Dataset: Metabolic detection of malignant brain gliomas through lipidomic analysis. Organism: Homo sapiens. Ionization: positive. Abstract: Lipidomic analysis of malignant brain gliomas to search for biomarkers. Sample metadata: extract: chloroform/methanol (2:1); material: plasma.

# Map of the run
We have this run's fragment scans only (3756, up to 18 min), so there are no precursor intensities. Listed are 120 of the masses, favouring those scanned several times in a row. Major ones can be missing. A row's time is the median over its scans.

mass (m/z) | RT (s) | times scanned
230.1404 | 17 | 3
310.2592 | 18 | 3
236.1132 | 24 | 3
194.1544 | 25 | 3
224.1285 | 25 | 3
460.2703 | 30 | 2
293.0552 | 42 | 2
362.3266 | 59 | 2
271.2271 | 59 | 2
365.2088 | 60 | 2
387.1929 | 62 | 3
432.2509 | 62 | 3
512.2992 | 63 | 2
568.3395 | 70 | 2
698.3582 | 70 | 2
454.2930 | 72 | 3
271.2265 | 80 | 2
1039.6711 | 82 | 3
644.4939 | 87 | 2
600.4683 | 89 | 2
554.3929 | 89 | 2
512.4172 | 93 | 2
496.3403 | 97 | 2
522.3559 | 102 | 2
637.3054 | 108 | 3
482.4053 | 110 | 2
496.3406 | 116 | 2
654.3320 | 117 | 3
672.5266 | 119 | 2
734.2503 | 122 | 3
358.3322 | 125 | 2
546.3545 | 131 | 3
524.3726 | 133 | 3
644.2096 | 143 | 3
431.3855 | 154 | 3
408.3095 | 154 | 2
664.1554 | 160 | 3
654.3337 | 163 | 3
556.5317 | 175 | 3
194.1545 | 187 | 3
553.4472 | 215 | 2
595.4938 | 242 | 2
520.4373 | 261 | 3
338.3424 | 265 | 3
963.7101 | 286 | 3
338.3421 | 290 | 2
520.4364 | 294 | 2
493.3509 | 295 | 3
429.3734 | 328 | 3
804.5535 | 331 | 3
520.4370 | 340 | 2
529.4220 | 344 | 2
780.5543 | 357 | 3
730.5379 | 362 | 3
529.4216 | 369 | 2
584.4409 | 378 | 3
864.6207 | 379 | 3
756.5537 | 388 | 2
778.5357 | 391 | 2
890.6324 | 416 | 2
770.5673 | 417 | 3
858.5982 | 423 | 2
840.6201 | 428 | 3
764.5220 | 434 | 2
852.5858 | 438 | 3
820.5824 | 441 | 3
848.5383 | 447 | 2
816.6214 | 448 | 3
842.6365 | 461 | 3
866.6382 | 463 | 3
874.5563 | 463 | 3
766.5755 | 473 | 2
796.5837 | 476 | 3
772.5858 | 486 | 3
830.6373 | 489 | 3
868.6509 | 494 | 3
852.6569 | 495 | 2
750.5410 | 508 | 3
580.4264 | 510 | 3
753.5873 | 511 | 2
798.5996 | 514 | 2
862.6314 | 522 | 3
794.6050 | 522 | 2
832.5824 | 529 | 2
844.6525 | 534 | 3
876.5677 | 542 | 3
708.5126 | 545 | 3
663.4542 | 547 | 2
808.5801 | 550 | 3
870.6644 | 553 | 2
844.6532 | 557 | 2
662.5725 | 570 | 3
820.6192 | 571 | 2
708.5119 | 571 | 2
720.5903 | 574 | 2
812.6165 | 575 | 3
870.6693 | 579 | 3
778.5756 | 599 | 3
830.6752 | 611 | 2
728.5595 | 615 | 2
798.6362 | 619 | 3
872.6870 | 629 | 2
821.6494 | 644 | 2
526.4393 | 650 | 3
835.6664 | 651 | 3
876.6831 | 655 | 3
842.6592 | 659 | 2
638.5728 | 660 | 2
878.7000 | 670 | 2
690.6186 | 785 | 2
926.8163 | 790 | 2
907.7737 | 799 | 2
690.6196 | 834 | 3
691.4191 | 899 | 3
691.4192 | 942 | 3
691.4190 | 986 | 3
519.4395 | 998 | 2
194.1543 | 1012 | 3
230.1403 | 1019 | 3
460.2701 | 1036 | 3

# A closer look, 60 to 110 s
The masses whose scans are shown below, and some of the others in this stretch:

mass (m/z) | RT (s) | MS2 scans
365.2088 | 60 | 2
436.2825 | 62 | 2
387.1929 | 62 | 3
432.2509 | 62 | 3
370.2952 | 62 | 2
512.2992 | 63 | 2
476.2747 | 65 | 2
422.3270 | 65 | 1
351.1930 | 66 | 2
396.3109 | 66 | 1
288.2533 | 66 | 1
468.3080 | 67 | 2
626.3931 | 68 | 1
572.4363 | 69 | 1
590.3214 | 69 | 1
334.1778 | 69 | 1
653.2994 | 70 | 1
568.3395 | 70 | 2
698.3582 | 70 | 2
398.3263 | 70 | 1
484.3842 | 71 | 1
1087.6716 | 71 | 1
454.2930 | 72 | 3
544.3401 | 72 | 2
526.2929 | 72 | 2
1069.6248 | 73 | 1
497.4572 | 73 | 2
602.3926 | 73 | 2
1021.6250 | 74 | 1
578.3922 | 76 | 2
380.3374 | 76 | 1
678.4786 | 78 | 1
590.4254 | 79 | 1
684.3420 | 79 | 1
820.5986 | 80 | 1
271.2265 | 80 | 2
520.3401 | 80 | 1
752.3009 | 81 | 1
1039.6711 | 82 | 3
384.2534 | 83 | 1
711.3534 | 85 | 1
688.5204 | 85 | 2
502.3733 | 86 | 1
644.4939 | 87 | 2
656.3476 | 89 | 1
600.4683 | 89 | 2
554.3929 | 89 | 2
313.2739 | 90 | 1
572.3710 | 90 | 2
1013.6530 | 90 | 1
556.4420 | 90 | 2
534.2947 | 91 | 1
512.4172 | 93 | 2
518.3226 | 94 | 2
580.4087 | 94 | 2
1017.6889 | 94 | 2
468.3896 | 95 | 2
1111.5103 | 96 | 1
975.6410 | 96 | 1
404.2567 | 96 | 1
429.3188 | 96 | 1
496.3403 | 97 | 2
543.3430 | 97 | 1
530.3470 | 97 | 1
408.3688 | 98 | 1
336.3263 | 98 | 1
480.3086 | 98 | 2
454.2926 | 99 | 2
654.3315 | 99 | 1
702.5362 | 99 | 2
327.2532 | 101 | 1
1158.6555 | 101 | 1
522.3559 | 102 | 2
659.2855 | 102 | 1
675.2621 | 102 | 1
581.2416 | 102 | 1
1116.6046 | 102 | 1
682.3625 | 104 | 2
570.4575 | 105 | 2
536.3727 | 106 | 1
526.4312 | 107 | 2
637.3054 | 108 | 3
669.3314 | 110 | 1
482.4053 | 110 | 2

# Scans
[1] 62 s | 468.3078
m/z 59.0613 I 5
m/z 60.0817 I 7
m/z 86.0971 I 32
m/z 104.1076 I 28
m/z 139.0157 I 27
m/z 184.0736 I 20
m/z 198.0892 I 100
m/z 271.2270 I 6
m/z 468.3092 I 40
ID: [M]+ of C22H47NO7P; a weak lead is CCCCCCCCCCCCC(=O)OCC(O)COP(=O)(OC)OCC[N+](C)(C)C or something close to it. Confidence 0.50.
Peak formulas, by exact mass:
468.3092: precursor
271.2270: C16H31O3+
198.0892: C6H17NO4P+
184.0736: C5H15NO4P+
139.0157: C3H8O4P+
104.1076: C5H14NO+
86.0971: C5H12N+
60.0817: C3H10N+

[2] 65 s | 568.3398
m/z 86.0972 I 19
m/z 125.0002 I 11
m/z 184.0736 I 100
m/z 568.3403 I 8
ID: Level 3: LPC 22:6 | C30H50NO7P | [M+H]+.
Peak formulas, by exact mass:
568.3403: precursor
184.0736: C5H15NO4P+
125.0002: C2H6O4P+
86.0972: C5H12N+

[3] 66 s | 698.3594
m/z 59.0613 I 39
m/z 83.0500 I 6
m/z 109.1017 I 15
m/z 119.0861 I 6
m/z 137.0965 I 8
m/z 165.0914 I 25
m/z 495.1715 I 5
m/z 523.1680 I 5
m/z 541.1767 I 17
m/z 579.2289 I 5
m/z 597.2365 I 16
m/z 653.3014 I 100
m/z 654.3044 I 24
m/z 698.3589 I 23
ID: Small ions: 119.0861 C9H11+, 109.1017 C8H13+, 83.0500 C5H7O+, 59.0613 C2H7N2+.

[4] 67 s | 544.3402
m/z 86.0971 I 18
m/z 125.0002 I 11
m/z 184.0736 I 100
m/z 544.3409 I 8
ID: [M+H]+ of LPC 20:4, C28H50NO7P (rule-based lipid annotation).
Peak formulas, by exact mass:
544.3409: precursor
184.0736: C5H15NO4P+
125.0002: C2H6O4P+
86.0971: C5H12N+

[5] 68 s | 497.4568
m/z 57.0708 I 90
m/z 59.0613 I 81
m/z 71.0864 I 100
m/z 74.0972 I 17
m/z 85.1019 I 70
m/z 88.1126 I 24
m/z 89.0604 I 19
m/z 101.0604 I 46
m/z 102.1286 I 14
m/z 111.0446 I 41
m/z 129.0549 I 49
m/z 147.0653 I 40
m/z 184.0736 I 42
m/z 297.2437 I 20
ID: Small ions: 102.1286 C6H16N+, 101.0604 C5H9O2+, 89.0604 C4H9O2+, 88.1126 C5H14N+, 85.1019 C6H13+, 74.0972 C4H12N+, 71.0864 C5H11+, 59.0613 C2H7N2+, 57.0708 C4H9+. Often a marker: 89.0604 (polyethylene glycol unit); isomers are possible.

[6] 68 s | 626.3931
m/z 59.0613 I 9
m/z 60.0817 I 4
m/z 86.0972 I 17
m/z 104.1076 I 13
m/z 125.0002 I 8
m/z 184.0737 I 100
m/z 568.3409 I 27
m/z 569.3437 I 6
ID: Small ions: 104.1076 C5H14NO+, 86.0972 C5H12N+, 59.0613 C2H7N2+.

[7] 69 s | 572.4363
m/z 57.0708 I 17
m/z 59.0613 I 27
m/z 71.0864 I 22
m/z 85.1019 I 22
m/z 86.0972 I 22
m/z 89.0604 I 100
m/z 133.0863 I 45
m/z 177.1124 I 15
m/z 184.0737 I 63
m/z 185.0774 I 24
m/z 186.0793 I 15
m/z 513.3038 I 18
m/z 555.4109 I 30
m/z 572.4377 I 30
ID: Neutral losses: NH3 to 555.4109. Small ions: 89.0604 C4H9O2+, 86.0972 C5H12N+, 85.1019 C6H13+, 71.0864 C5H11+, 59.0613 C2H7N2+, 57.0708 C4H9+. Often a marker: 89.0604 (polyethylene glycol unit); isomers are possible.

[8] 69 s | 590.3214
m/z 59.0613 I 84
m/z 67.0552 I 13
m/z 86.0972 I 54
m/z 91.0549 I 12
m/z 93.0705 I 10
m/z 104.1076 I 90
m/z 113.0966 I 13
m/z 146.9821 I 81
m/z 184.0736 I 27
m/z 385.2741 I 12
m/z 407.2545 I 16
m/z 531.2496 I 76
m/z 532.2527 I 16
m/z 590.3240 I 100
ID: Appears at about the same time as scan 2, and together they fit one molecule, C30H50NO7P, as [M+H]+ there and [M+Na]+ here. A weak lead: LPC 22:6, C30H50NO7P, [M+Na]+. Confidence 0.67.
Peak formulas, by exact mass:
590.3240: precursor
531.2496: C27H41NaO7P+ (loss of C3H9N)
146.9821: C2H5NaO4P+
113.0966: C7H13O+
104.1076: C5H14NO+
93.0705: C7H9+
91.0549: C7H7+
86.0972: C5H12N+
67.0552: C5H7+

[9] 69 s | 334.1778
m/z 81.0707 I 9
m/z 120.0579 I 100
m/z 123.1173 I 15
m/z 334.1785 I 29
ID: Likely formula C16H28ClNO4 ([M+H]+, ion C16H29ClNO4+). Confidence 0.76.
Peak formulas, by exact mass:
334.1785: precursor
123.1173: C9H15+
120.0579: C5H11ClN+
81.0707: C6H9+
Structure candidates for C16H28ClNO4 [M+H]+, most likely first:
0.14 CC1(C)CC(OC(=O)CCCC(=O)O)CC(C)(C)N1CCCl (in silico)
0.86 other

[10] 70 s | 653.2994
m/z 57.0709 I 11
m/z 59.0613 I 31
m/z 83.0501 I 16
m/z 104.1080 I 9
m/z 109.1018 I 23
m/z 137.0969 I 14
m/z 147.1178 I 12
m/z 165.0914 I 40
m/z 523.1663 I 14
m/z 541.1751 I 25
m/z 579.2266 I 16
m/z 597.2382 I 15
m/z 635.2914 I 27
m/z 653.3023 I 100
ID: Ion formula probably C37H41N4O7+. Confidence 0.61.
Peak formulas, by exact mass:
653.3023: precursor
635.2914: C37H39N4O6+ (loss of H2O)
597.2382: C33H33N4O7+ (loss of C4H8)
579.2266: C33H31N4O6+ (loss of C4H10O)
541.1751: C29H25N4O7+
523.1663: C29H23N4O6+
165.0914: C10H13O2+
147.1178: C11H15+
137.0969: C9H13O+
109.1018: C8H13+
104.1080: C5H14NO+
83.0501: C5H7O+
59.0613: C2H7N2+
57.0709: C4H9+

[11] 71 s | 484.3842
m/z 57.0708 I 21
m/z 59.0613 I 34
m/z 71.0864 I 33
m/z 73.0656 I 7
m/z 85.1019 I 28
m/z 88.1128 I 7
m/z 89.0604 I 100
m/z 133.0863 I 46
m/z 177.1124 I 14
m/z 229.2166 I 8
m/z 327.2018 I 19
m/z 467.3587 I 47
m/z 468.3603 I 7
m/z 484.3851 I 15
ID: [M+NH4]+ of C24H50O8; a weak lead is CCCCCCCCCCOCCOCCOCCOCCOCCOCCOCCO or something close to it. Confidence 0.66.
Peak formulas, by exact mass:
484.3851: precursor
467.3587: C24H51O8+ (loss of NH3)
327.2018: C14H31O8+
229.2166: C14H29O2+
177.1124: C8H17O4+
133.0863: C6H13O3+
89.0604: C4H9O2+
85.1019: C6H13+
73.0656: C4H9O+
71.0864: C5H11+
57.0708: C4H9+

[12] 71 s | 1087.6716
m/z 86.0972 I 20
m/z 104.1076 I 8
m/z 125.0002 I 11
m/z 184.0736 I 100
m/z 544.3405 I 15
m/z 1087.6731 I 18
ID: Elutes with scan 4, and the two masses fit one molecule, C28H50NO7P, as [M+H]+ there and [2M+H]+ here. The ion is then C56H101N2O14P2+.
Peak formulas, by exact mass:
1087.6731: precursor
184.0736: C5H15NO4P+
125.0002: C2H6O4P+
104.1076: C5H14NO+
86.0972: C5H12N+

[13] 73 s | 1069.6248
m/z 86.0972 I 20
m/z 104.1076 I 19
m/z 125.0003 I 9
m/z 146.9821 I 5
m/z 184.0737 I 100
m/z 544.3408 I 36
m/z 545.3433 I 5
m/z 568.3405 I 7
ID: Small ions: 104.1076 C5H14NO+, 86.0972 C5H12N+. Often a marker: 104.1076 (choline); isomers are possible.

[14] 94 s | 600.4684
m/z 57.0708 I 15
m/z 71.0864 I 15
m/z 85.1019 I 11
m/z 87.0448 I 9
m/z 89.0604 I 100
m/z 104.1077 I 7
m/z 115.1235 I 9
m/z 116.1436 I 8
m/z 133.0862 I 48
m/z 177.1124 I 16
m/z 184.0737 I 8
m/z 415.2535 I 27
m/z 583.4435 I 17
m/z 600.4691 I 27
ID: Ion formula C30H66NO10+; adduct and structure open. Confidence 1.00. Class: Organooxygen compounds.
Peak formulas, by exact mass:
600.4691: precursor
583.4435: C30H63O10+ (loss of NH3)
415.2535: C18H39O10+
177.1124: C8H17O4+
133.0862: C6H13O3+
89.0604: C4H9O2+
87.0448: C4H7O2+
85.1019: C6H13+
71.0864: C5H11+
57.0708: C4H9+

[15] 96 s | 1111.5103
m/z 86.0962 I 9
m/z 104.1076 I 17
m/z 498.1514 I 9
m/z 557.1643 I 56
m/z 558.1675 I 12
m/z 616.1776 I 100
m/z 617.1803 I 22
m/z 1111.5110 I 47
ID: Small ions: 104.1076 C5H14NO+, 86.0962 C5H12N+. Often a marker: 104.1076 (choline); isomers are possible.

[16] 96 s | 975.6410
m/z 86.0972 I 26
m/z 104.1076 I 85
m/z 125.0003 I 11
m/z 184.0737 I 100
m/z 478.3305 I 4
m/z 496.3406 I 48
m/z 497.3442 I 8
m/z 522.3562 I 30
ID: Small ions: 104.1076 C5H14NO+, 86.0972 C5H12N+. Often a marker: 104.1076 (choline); isomers are possible.

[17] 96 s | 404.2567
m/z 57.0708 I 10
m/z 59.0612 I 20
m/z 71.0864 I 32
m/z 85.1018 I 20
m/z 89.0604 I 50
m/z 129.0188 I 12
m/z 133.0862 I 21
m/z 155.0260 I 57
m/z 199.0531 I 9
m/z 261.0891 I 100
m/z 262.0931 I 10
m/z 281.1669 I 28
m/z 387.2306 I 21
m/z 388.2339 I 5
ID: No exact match. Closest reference: MG 18:3 ([M+NH4]+ 370.2952), shifted by +33.9610 (+Cl -H). Formula C21H35ClO4, [M+NH4]+. Treat the relationship as a lead only.
Peak formulas, by exact mass:
261.0891: C12H18ClO4+
199.0531: C10H12ClO2+
155.0260: C8H8ClO+
85.1018: C6H13+
71.0864: C5H11+
57.0708: C4H9+

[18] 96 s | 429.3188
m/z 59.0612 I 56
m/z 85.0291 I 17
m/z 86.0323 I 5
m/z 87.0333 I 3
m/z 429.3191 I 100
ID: Ion formula probably C22H46NaO6+. Another ion of the same compound would help confirm this.

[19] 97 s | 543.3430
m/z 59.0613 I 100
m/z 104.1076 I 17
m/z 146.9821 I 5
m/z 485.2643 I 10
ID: Small ions: 104.1076 C5H14NO+, 59.0613 C2H7N2+. Often a marker: 104.1076 (choline); isomers are possible. Formula candidates: C31H47N2O6+ 0.43.

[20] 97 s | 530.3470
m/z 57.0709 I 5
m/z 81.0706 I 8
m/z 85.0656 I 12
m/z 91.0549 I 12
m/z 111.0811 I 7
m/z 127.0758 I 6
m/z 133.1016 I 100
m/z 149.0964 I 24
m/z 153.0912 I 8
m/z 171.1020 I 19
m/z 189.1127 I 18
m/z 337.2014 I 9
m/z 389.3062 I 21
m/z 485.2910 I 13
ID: Likely formula C31H44O6 ([M+NH4]+, ion C31H48NO6+). Confidence 0.89.
Peak formulas, by exact mass:
485.2910: C29H41O6+ (loss of C2H7N)
389.3062: C25H41O3+
337.2014: C19H29O5+
189.1127: C9H17O4+
171.1020: C9H15O3+
153.0912: C9H13O2+
149.0964: C10H13O+
133.1016: C10H13+
127.0758: C7H11O2+
111.0811: C7H11O+
91.0549: C7H7+
85.0656: C5H9O+
81.0706: C6H9+
57.0709: C4H9+

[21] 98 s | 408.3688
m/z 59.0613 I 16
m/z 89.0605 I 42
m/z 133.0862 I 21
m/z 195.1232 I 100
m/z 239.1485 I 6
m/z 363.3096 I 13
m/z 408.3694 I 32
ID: Likely formula C22H46O5 ([M+NH4]+, ion C22H50NO5+). Confidence 0.83. Class: Organooxygen compounds.
Peak formulas, by exact mass:
408.3694: precursor
195.1232: C8H19O5+
Structure candidates for C22H46O5 [M+NH4]+, most likely first:
0.22 2-[2-[2-(2-tetradecoxyethoxy)ethoxy]ethoxy]ethanol, CCCCCCCCCCCCCCOCCOCCOCCOCCO
0.03 CCCCCCCCCCCCC(C)OCCOCCOCCOCCO (in silico)
0.75 other

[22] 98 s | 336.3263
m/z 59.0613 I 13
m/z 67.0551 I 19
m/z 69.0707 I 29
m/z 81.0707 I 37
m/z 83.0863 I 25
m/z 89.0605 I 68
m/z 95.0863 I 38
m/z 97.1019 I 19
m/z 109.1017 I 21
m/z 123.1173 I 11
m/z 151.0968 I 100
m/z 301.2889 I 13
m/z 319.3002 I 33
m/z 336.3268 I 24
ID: Ion formula probably C22H42NO+. A better scan would help confirm this. Confidence 0.87.
Peak formulas, by exact mass:
336.3268: precursor
319.3002: C22H39O+ (loss of NH3)
301.2889: C22H37+ (loss of H2O + NH3)
123.1173: C9H15+
109.1017: C8H13+
97.1019: C7H13+
95.0863: C7H11+
83.0863: C6H11+
81.0707: C6H9+
69.0707: C5H9+
67.0551: C5H7+

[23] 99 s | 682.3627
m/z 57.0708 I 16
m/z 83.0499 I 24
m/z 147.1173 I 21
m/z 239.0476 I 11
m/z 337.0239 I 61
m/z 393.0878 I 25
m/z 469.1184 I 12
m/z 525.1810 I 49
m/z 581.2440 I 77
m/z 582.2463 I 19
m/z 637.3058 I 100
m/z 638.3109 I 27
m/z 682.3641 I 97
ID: Neutral losses: C2H7N to 637.3058. Small ions: 147.1173 C11H15+, 83.0499 C5H7O+, 57.0708 C4H9+.

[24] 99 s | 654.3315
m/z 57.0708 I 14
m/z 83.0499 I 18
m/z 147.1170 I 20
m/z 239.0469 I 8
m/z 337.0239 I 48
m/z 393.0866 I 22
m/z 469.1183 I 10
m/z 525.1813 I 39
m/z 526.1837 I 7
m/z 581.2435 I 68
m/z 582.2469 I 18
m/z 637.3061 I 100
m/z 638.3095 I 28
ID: [M+NH4]+ of C33H50O8P2; best candidate, uncertain: CC(C)(C)c1ccc(OP2(=O)OCC3(CO2)COP(=O)(Oc2ccc(C(C)(C)C)cc2C(C)(C)C)OC3)c(C(C)(C)C)c1. Confidence 0.64.
Peak formulas, by exact mass:
637.3061: C33H51O8P2+ (loss of NH3)
581.2435: C29H43O8P2+ (loss of C4H11N)
525.1813: C25H35O8P2+
469.1183: C21H27O8P2+
393.0866: C15H23O8P2+
147.1170: C11H15+
83.0499: C5H7O+
57.0708: C4H9+
Structure candidates for C33H50O8P2 [M+NH4]+, most likely first:
0.64 CC(C)(C)c1ccc(OP2(=O)OCC3(CO2)COP(=O)(Oc2ccc(C(C)(C)C)cc2C(C)(C)C)OC3)c(C(C)(C)C)c1
0.36 other

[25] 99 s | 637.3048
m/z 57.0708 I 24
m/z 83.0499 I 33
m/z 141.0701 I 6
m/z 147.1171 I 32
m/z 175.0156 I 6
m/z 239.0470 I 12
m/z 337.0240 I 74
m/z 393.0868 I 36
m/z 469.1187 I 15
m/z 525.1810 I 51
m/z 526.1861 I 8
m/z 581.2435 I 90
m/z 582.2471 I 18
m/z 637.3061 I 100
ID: Ion formula probably C33H51O8P2+. Confidence 0.77.
Peak formulas, by exact mass:
637.3061: precursor
581.2435: C29H43O8P2+ (loss of C4H8)
525.1810: C25H35O8P2+
469.1187: C21H27O8P2+
393.0868: C15H23O8P2+
175.0156: C6H8O4P+
147.1171: C11H15+
141.0701: C11H9+
83.0499: C5H7O+
57.0708: C4H9+

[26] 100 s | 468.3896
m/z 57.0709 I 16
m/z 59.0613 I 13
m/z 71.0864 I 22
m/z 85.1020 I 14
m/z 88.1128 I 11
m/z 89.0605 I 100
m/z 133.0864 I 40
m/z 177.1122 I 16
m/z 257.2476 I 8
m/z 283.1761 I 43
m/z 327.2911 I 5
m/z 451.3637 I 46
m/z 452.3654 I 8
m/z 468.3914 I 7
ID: [M+NH4]+ of C24H50O7; a weak lead is Hexaethylene glycol monododecyl ether, CCCCCCCCCCCCOCCOCCOCCOCCOCCOCCO or something close to it. Confidence 0.64.
Peak formulas, by exact mass:
468.3914: precursor
451.3637: C24H51O7+ (loss of NH3)
283.1761: C12H27O7+
257.2476: C16H33O2+
85.1020: C6H13+
71.0864: C5H11+
57.0709: C4H9+

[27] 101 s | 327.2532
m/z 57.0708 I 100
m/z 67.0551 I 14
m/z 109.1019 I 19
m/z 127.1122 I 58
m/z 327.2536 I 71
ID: Ion formula probably C19H35O4+.
Peak formulas, by exact mass:
327.2536: precursor
127.1122: C8H15O+
109.1019: C8H13+
67.0551: C5H7+
57.0708: C4H9+

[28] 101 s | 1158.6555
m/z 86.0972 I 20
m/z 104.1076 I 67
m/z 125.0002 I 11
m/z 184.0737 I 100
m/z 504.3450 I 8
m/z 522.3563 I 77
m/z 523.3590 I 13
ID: Small ions: 104.1076 C5H14NO+, 86.0972 C5H12N+. Often a marker: 104.1076 (choline); isomers are possible.

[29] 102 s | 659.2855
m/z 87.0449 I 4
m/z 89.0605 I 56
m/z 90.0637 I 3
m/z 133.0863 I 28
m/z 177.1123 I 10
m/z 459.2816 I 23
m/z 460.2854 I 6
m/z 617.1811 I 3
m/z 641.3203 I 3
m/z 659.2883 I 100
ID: Elutes with scan 24, and together they fit one molecule, C33H50O8P2, as [M+NH4]+ there and [M+Na]+ here. [M+Na]+ of C33H50O8P2; best candidate, uncertain: CC(C)(C)c1ccc(OP2(=O)OCC3(CO2)COP(=O)(Oc2ccc(C(C)(C)C)cc2C(C)(C)C)OC3)c(C(C)(C)C)c1. Another ion of the same compound would help confirm this. Confidence 0.58.
Peak formulas, by exact mass:
659.2883: precursor
87.0449: C4H7O2+

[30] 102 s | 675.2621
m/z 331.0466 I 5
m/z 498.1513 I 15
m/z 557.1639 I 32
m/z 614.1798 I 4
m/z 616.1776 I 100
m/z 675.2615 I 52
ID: Comes out with scan 24, and together they fit one molecule, C33H50O8P2, as [M+NH4]+ there and [M+K]+ here. That would make the ion C33H50KO8P2+.

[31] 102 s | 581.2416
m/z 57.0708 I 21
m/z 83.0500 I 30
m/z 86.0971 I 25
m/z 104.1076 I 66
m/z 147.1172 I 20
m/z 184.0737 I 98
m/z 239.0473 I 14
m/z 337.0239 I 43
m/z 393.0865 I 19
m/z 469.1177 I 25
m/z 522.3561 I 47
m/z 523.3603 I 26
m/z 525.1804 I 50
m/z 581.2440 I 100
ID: Neutral losses: C4H8 to 525.1804. Small ions: 147.1172 C11H15+, 104.1076 C5H14NO+, 86.0971 C5H12N+, 83.0500 C5H7O+, 57.0708 C4H9+. Often a marker: 104.1076 (choline); isomers are possible.

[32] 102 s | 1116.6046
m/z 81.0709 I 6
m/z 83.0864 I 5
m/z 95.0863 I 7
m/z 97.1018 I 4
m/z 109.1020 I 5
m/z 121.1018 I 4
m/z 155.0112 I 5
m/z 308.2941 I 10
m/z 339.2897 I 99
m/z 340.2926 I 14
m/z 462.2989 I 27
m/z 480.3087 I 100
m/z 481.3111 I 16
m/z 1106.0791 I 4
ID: Small ions: 95.0863 C7H11+, 83.0864 C6H11+, 81.0709 C6H9+.

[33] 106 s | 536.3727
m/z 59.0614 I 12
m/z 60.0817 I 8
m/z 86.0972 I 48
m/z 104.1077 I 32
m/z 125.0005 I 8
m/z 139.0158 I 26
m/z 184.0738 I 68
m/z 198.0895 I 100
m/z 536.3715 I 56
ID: lysophosphatidylcholine; LPC 19:1; C27H54NO7P; [M+H]+.
Peak formulas, by exact mass:
536.3715: precursor
198.0895: C6H17NO4P+
184.0738: C5H15NO4P+
139.0158: C3H8O4P+
125.0005: C2H6O4P+
104.1077: C5H14NO+
86.0972: C5H12N+
60.0817: C3H10N+

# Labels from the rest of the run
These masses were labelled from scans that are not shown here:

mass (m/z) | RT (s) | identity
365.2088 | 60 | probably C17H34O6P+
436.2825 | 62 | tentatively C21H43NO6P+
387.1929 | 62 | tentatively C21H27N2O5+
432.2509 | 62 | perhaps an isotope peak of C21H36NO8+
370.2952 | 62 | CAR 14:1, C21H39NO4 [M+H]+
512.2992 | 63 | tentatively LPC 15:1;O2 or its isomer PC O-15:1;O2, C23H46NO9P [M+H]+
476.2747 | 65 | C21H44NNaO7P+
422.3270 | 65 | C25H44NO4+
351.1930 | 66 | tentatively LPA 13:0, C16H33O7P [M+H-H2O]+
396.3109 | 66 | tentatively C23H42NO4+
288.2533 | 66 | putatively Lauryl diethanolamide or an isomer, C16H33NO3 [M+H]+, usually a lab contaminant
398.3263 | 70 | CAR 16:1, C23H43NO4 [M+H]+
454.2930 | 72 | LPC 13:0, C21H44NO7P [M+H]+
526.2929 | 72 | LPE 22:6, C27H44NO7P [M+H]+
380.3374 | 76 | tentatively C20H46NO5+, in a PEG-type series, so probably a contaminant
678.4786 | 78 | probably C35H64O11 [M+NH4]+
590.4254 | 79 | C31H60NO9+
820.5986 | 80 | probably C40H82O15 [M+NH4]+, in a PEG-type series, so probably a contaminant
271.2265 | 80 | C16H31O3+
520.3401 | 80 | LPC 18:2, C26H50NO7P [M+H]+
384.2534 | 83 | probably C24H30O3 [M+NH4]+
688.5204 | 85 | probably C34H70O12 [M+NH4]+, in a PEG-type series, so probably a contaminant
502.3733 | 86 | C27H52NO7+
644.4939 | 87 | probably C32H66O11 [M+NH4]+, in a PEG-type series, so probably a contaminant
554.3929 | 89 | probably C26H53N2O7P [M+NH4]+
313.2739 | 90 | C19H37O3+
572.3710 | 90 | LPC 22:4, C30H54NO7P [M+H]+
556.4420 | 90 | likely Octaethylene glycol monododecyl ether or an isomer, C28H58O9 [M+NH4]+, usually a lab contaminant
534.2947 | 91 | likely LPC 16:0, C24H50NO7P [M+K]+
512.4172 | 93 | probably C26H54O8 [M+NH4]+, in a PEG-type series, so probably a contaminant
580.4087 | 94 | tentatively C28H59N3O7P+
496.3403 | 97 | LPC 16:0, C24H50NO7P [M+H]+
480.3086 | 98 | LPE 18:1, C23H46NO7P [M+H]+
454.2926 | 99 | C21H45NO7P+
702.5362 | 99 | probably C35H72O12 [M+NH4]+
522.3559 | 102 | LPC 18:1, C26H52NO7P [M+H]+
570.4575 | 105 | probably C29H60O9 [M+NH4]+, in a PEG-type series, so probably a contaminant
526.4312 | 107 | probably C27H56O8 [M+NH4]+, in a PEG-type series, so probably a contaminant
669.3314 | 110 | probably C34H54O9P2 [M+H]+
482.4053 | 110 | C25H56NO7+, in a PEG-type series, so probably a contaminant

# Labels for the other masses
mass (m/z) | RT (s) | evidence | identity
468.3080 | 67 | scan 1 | tentatively CCCCCCCCCCCCC(=O)OCC(O)COP(=O)(OC)OCC[N+](C)(C)C or an isomer, C22H47NO7P [M]+
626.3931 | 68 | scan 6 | unknown
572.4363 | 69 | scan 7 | unknown
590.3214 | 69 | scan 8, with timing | probably [M+Na]+ of the molecule that gives 568.3395 (LPC 22:6)
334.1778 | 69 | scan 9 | probably C16H28ClNO4 [M+H]+
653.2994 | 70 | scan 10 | tentatively C37H41N4O7+
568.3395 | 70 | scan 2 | LPC 22:6, C30H50NO7P [M+H]+
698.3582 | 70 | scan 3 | unknown
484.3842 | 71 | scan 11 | tentatively CCCCCCCCCCOCCOCCOCCOCCOCCOCCOCCO or an isomer, C24H50O8 [M+NH4]+, usually a lab contaminant
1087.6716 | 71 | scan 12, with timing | probably [2M+H]+ of the molecule that gives 544.3401 (LPC 20:4)
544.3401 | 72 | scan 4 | LPC 20:4, C28H50NO7P [M+H]+
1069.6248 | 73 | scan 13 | unknown
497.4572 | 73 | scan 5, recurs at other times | unknown (perhaps background, or a peak's tail)
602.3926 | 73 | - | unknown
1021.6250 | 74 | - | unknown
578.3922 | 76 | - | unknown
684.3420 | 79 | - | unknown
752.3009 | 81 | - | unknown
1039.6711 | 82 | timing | probably [2M+H]+ of the molecule that gives 520.3401 (LPC 18:2)
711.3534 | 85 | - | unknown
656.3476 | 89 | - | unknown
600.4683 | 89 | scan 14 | C30H66NO10+, in a PEG-type series, so probably a contaminant
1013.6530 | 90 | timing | probably [2M+Na]+ of the molecule that gives 534.2947 (likely LPC 16:0)
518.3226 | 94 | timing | probably [M+Na]+ of the molecule that gives 496.3403 (LPC 16:0)
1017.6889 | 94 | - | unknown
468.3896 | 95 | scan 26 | tentatively Hexaethylene glycol monododecyl ether or an isomer, C24H50O7 [M+NH4]+, usually a lab contaminant
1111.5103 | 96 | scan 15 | unknown
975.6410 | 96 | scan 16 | unknown
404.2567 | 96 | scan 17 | probably C21H35ClO4 [M+NH4]+
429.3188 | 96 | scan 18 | tentatively C22H46NaO6+
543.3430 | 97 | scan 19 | unknown
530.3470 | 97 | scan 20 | probably C31H44O6 [M+NH4]+
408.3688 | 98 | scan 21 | probably C22H46O5 [M+NH4]+, in a PEG-type series, so probably a contaminant
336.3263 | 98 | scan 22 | tentatively C22H42NO+
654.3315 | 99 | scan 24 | tentatively CC(C)(C)c1ccc(OP2(=O)OCC3(CO2)COP(=O)(Oc2ccc(C(C)(C)C)cc2C(C)(C)C)OC3)c(C(C)(C)C)c1, C33H50O8P2 [M+NH4]+, usually a lab contaminant
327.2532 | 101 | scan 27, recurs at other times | tentatively C19H35O4+ (perhaps background, or a peak's tail)
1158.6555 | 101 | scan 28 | unknown
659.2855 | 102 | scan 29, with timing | probably [M+Na]+ of the molecule that gives 654.3315 (C33H50O8P2), usually a lab contaminant
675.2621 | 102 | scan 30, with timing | probably [M+K]+ of the molecule that gives 654.3315 (C33H50O8P2), usually a lab contaminant
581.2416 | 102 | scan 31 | unknown
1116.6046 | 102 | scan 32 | unknown
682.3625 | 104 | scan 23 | unknown
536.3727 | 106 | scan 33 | LPC 19:1, C27H54NO7P [M+H]+
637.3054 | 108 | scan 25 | tentatively C33H51O8P2+

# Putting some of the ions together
- At 70 s, 2 masses probably come from one molecule, LPC 22:6 (C30H50NO7P): 568.3395 [M+H]+ and 590.3214 [M+Na]+.
- At 72 s, 2 masses probably come from one molecule, LPC 20:4 (C28H50NO7P): 544.3401 [M+H]+ and 1087.6716 [2M+H]+.
- At 80 s, 2 masses probably come from one molecule, LPC 18:2 (C26H50NO7P): 520.3401 [M+H]+ and 1039.6711 [2M+H]+.
- At 91 s, 2 masses probably come from one molecule, likely LPC 16:0 (C24H50NO7P): 534.2947 [M+K]+ and 1013.6530 [2M+Na]+.
- At 97 s, 2 masses probably come from one molecule, LPC 16:0 (C24H50NO7P): 496.3403 [M+H]+ and 518.3226 [M+Na]+.
- At 99 s, 3 masses probably come from one molecule, tentatively CC(C)(C)c1ccc(OP2(=O)OCC3(CO2)COP(=O)(Oc2ccc(C(C)(C)C)cc2C(C)(C)C)OC3)c(C(C)(C)C)c1 (C33H50O8P2), usually a lab contaminant: 654.3315 [M+NH4]+, 659.2855 [M+Na]+ and 675.2621 [M+K]+.